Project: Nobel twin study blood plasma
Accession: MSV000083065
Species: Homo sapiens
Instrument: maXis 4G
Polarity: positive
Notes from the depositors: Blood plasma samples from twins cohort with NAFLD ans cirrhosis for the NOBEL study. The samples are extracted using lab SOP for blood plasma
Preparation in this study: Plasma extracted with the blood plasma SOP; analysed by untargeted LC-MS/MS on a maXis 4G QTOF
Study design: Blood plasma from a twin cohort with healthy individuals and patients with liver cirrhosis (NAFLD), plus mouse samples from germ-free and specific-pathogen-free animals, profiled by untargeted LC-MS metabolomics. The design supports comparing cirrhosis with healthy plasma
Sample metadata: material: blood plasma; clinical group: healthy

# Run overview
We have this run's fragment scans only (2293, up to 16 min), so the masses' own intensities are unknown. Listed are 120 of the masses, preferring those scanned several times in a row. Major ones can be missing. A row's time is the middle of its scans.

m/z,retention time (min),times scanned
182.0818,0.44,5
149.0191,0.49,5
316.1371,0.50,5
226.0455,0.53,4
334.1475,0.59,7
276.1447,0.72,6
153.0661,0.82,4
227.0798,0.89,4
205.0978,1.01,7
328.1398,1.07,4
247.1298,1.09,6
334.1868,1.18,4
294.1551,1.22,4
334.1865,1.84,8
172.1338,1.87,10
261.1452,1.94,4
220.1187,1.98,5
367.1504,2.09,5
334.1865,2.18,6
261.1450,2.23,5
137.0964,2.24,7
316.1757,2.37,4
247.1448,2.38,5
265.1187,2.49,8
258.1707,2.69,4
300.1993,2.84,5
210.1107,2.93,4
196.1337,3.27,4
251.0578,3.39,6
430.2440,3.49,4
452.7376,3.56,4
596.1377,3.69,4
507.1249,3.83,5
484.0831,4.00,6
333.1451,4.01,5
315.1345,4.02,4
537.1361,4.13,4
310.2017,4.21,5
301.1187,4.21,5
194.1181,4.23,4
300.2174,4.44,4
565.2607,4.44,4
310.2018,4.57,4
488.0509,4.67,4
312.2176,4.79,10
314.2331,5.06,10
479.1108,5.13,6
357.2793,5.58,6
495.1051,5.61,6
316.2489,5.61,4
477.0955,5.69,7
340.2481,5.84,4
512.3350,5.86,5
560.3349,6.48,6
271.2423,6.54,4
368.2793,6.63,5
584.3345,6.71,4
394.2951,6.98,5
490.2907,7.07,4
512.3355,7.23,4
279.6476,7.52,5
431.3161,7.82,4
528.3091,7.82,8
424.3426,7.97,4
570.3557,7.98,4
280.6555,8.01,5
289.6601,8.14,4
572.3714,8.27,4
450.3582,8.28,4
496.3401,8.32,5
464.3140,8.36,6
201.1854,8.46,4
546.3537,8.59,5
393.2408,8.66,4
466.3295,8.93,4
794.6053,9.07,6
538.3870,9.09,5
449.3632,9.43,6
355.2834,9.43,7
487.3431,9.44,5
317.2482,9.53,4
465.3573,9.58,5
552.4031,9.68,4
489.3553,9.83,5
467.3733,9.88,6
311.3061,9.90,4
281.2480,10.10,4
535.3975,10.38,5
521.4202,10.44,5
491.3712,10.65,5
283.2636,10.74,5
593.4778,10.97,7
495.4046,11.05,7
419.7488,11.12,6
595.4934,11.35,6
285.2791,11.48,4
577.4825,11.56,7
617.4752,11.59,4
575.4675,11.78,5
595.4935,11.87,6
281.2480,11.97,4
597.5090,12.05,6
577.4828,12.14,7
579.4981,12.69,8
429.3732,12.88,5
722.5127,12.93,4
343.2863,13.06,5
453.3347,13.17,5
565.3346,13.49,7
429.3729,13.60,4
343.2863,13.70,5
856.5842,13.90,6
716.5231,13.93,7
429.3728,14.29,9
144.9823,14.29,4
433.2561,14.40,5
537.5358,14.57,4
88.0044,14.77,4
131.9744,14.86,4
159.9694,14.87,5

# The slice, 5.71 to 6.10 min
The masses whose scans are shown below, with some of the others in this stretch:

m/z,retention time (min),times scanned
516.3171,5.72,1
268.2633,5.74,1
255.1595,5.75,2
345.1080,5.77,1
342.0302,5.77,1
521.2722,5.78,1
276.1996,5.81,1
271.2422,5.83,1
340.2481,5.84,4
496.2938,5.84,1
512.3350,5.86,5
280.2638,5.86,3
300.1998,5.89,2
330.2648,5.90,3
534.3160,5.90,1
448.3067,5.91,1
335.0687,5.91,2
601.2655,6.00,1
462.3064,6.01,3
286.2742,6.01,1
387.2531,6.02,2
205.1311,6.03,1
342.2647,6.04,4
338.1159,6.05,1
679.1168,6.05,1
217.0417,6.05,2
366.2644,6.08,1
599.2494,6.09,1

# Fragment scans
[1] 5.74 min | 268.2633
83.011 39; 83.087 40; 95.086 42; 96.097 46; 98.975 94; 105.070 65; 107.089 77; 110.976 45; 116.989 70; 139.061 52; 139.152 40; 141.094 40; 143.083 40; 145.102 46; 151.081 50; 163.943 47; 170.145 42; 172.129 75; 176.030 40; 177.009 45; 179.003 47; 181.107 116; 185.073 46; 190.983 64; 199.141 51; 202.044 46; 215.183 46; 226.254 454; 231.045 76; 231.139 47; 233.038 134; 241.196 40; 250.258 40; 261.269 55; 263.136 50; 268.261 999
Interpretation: Small ions: 95.086 C7H11+. Formula: undetermined. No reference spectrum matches.

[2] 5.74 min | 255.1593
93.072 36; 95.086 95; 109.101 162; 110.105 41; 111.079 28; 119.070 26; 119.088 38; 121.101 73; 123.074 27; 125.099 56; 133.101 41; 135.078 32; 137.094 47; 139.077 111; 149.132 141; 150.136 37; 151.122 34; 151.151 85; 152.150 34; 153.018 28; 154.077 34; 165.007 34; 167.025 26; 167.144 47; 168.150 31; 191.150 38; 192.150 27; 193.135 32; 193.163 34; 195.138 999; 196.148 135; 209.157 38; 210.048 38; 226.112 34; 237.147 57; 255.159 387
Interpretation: The ion is C14H23O4+. (p = 0.94).
Annotated peaks: m/z 255.159 C14H23O4+ precursor; m/z 195.138 C12H19O2+ (C2H4O2 lost); m/z 149.132 C11H17+; m/z 133.101 C10H13+; m/z 121.101 C9H13+; m/z 109.101 C8H13+; m/z 95.086 C7H11+

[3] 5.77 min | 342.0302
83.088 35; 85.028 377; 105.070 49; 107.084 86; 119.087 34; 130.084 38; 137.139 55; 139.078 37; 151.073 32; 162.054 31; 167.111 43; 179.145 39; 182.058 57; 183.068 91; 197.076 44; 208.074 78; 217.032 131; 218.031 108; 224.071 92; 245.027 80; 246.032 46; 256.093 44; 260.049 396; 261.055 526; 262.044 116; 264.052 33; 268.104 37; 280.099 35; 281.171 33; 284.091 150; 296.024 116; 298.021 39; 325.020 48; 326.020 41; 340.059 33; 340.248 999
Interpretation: C15H14Cl2NO4+; most likely C15H13Cl2NO4 as [M+H]+. No structure assigned.

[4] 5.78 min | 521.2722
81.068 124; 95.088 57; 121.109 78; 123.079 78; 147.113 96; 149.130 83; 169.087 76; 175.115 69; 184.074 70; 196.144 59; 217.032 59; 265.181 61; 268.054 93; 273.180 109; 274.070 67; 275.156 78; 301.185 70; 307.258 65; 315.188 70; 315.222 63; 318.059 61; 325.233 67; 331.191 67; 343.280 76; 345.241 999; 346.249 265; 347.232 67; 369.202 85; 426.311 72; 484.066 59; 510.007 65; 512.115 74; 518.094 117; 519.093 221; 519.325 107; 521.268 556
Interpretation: Precursor loses C6H8O6 to 345.241. Small ions: 147.113 C6H15N2O2+. Formula: undetermined. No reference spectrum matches.

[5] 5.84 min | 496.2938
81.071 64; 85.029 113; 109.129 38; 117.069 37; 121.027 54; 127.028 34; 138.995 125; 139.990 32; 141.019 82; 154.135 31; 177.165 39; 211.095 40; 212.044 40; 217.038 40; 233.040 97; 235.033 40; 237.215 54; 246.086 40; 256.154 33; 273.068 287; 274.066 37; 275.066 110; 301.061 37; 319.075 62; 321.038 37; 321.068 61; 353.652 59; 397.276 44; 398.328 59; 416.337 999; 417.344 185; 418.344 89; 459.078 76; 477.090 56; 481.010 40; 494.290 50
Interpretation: Precursor loses SO3 to 416.337. Small ions: 141.019 C6H5O4+, 81.071 C6H9+. Formula: undetermined. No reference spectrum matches.

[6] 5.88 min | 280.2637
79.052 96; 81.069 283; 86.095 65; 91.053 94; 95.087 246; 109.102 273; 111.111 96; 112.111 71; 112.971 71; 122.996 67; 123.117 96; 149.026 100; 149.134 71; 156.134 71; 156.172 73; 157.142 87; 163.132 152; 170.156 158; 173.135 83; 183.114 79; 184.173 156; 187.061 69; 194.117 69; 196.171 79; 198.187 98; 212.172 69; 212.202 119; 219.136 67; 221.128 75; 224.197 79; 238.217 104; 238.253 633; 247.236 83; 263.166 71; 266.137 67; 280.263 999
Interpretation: Tentatively the lipid FA 18:2 amide (C18H33NO, [M+H]+).

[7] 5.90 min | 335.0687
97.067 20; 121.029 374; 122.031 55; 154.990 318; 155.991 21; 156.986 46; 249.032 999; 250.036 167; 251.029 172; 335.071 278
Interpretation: C17H16ClO5+; most likely C17H15ClO5 as [M+H]+. No structure assigned. (p = 0.98). Likely class: Benzene and substituted derivatives.
Annotated peaks: m/z 335.071 C17H16ClO5+ precursor; m/z 249.032 C13H10ClO3+ (C4H6O2 lost); m/z 154.990 C7H4ClO2+; m/z 121.029 C7H5O2+
Candidates for C17H15ClO5 [M+H]+, with the chance of each: CC(C)(Oc1ccc(C(=O)c2ccc(Cl)c(O)c2)cc1)C(=O)O (in silico) (0.17); CC(C)(Oc1ccc(C(=O)c2ccc(Cl)cc2O)cc1)C(=O)O (in silico) (0.06); not listed (0.77)

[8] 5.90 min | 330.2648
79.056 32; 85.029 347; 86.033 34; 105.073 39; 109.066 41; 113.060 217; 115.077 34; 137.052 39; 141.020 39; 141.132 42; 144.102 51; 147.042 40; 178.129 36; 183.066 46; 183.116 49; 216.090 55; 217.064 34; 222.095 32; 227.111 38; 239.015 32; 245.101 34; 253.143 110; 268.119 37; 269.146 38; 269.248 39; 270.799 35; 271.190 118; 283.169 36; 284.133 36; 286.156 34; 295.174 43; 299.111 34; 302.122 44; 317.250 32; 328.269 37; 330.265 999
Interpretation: Lipid: CAR 11:0 (C18H35NO4, [M+H]+).
Annotated peaks: m/z 330.265 C18H36NO4+ precursor; m/z 271.190 C15H27O4+ (C3H9N lost); m/z 269.248 C17H33O2+ (CH3NO2 lost); m/z 144.102 C7H14NO2+; m/z 113.060 C6H9O2+; m/z 109.066 C7H9O+; m/z 85.029 C4H5O2+

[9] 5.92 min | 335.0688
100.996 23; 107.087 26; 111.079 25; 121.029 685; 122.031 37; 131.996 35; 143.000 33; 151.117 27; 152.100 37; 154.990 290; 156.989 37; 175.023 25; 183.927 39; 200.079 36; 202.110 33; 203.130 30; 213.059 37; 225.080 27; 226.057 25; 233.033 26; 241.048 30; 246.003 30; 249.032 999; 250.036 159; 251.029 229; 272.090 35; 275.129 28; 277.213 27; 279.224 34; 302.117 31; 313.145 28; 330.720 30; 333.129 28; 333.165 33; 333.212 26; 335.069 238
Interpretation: C17H16ClO5+; most likely C17H15ClO5 as [M+H]+. No structure assigned. (p = 0.95). Likely class: Benzene and substituted derivatives.
Annotated peaks: m/z 335.069 C17H16ClO5+ precursor; m/z 249.032 C13H10ClO3+ (C4H6O2 lost); m/z 154.990 C7H4ClO2+; m/z 121.029 C7H5O2+
Candidates for C17H15ClO5 [M+H]+, with the chance of each: CC(C)(Oc1ccc(C(=O)c2ccc(Cl)c(O)c2)cc1)C(=O)O (in silico) (0.17); CC(C)(Oc1ccc(C(=O)c2ccc(Cl)cc2O)cc1)C(=O)O (in silico) (0.06); not listed (0.77)

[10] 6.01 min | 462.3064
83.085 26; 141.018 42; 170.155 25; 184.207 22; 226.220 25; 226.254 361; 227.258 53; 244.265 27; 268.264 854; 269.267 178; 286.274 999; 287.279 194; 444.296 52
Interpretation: Best formula C23H43NO8 as [M+H]+; not identified further.
Annotated peaks: m/z 444.296 C23H42NO7+ (H2O lost); m/z 286.274 C17H36NO2+; m/z 268.264 C17H34NO+; m/z 226.254 C15H32N+; m/z 141.018 C6H5O4+

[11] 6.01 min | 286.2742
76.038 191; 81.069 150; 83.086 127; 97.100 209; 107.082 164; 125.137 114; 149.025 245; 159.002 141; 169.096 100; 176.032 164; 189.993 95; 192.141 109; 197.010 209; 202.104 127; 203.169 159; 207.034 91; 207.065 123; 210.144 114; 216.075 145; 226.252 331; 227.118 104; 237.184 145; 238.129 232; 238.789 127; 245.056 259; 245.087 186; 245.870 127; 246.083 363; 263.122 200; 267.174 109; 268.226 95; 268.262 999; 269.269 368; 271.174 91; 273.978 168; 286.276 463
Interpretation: Ion formula probably C17H36NO2+. Much of the strong signal is not assigned to this ion.

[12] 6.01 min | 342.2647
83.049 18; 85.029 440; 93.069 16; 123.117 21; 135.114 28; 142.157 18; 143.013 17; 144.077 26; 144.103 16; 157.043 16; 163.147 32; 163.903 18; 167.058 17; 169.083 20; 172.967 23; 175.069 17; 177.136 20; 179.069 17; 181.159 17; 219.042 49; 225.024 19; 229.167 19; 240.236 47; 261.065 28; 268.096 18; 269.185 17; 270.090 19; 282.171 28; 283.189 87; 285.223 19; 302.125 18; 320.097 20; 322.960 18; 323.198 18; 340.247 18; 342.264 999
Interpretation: [M+H]+ of CAR 12:1, C19H35NO4 (rule-based lipid annotation). The chain is known only by its carbons and double bonds.
Annotated peaks: m/z 342.264 C19H36NO4+ precursor; m/z 123.117 C9H15+; m/z 85.029 C4H5O2+; m/z 83.049 C5H7O+

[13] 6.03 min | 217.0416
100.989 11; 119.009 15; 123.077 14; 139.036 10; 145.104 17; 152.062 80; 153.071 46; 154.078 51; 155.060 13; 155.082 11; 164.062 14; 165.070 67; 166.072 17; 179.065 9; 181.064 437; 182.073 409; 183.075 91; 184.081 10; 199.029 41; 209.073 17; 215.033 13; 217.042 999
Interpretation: The ion is C13H10ClO+. (p = 0.98).
Annotated peaks: m/z 217.042 C13H10ClO+ precursor; m/z 182.073 C13H10O+•; m/z 181.064 C13H9O+ (HCl lost); m/z 165.070 C13H9+ (HClO lost); m/z 154.078 C12H10+•; m/z 153.071 C12H9+ (CHClO lost); m/z 152.062 C12H8+•

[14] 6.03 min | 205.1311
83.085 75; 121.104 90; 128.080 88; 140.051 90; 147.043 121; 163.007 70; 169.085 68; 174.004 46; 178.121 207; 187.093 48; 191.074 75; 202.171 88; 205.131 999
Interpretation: The ion is C10H18N2NaO+. This ion alone may not settle the call.

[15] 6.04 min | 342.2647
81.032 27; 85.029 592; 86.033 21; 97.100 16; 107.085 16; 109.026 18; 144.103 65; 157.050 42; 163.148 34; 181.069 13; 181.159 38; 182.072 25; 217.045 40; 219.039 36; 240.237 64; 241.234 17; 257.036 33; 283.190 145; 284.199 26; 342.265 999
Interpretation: Lipid: CAR 12:1 (C19H35NO4, [M+H]+). Double-bond position and branching are not determined.
Annotated peaks: m/z 342.265 C19H36NO4+ precursor; m/z 283.190 C16H27O4+ (C3H9N lost); m/z 181.159 C12H21O+; m/z 163.148 C12H19+; m/z 157.050 C7H9O4+; m/z 85.029 C4H5O2+

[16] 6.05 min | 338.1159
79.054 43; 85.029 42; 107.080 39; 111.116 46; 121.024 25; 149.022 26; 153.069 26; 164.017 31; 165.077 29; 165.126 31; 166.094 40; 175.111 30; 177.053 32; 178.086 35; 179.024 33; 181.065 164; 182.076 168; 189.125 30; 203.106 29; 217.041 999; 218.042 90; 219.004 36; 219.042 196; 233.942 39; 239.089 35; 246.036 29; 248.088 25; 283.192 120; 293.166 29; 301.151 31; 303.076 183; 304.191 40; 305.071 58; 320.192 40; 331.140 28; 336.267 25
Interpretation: Ion formula probably C17H21ClNO4+. (p = 0.74). Likely class: Benzene and substituted derivatives.
Annotated peaks: m/z 219.042 C9H12ClO4+; m/z 217.041 C13H10ClO+; m/z 181.065 C13H9O+; m/z 85.029 C4H5O2+; m/z 79.054 C6H7+

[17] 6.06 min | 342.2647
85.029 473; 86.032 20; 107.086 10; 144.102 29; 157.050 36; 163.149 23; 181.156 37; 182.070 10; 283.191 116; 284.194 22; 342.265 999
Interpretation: Lipid: CAR 12:1 (C19H35NO4, [M+H]+).
Annotated peaks: m/z 342.265 C19H36NO4+ precursor; m/z 283.191 C16H27O4+ (C3H9N lost); m/z 163.149 C12H19+; m/z 157.050 C7H9O4+; m/z 144.102 C7H14NO2+; m/z 85.029 C4H5O2+

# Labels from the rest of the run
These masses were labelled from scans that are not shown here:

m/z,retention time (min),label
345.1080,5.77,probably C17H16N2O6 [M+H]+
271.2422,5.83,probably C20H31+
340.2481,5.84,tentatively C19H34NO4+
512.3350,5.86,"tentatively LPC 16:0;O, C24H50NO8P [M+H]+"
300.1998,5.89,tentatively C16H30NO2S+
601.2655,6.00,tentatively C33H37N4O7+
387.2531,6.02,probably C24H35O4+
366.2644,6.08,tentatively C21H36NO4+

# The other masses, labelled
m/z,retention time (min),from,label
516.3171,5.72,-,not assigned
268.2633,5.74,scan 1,not assigned
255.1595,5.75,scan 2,C14H23O4+
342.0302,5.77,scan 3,probably C15H13Cl2NO4 [M+H]+
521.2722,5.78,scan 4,not assigned
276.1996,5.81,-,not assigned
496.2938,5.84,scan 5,not assigned
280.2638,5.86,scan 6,"tentatively FA 18:2 amide, C18H33NO [M+H]+"
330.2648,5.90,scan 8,"CAR 11:0, C18H35NO4 [M+H]+"
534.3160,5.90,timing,probably [M+Na]+ of the molecule that gives 512.3350 (tentatively LPC 16:0;O)
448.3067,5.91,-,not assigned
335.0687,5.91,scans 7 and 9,probably C17H15ClO5 [M+H]+
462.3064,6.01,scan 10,probably C23H43NO8 [M+H]+
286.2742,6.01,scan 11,tentatively C17H36NO2+ (the spectrum may be mixed)
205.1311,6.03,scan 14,probably C10H18N2NaO+
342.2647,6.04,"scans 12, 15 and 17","CAR 12:1, C19H35NO4 [M+H]+"
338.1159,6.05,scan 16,tentatively C17H21ClNO4+
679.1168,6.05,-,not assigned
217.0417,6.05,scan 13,C13H10ClO+
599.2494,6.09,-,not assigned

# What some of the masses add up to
- At 5.86 min, 2 masses probably come from one molecule, tentatively LPC 16:0;O (C24H50NO8P): 512.3350 [M+H]+ and 534.3160 [M+Na]+.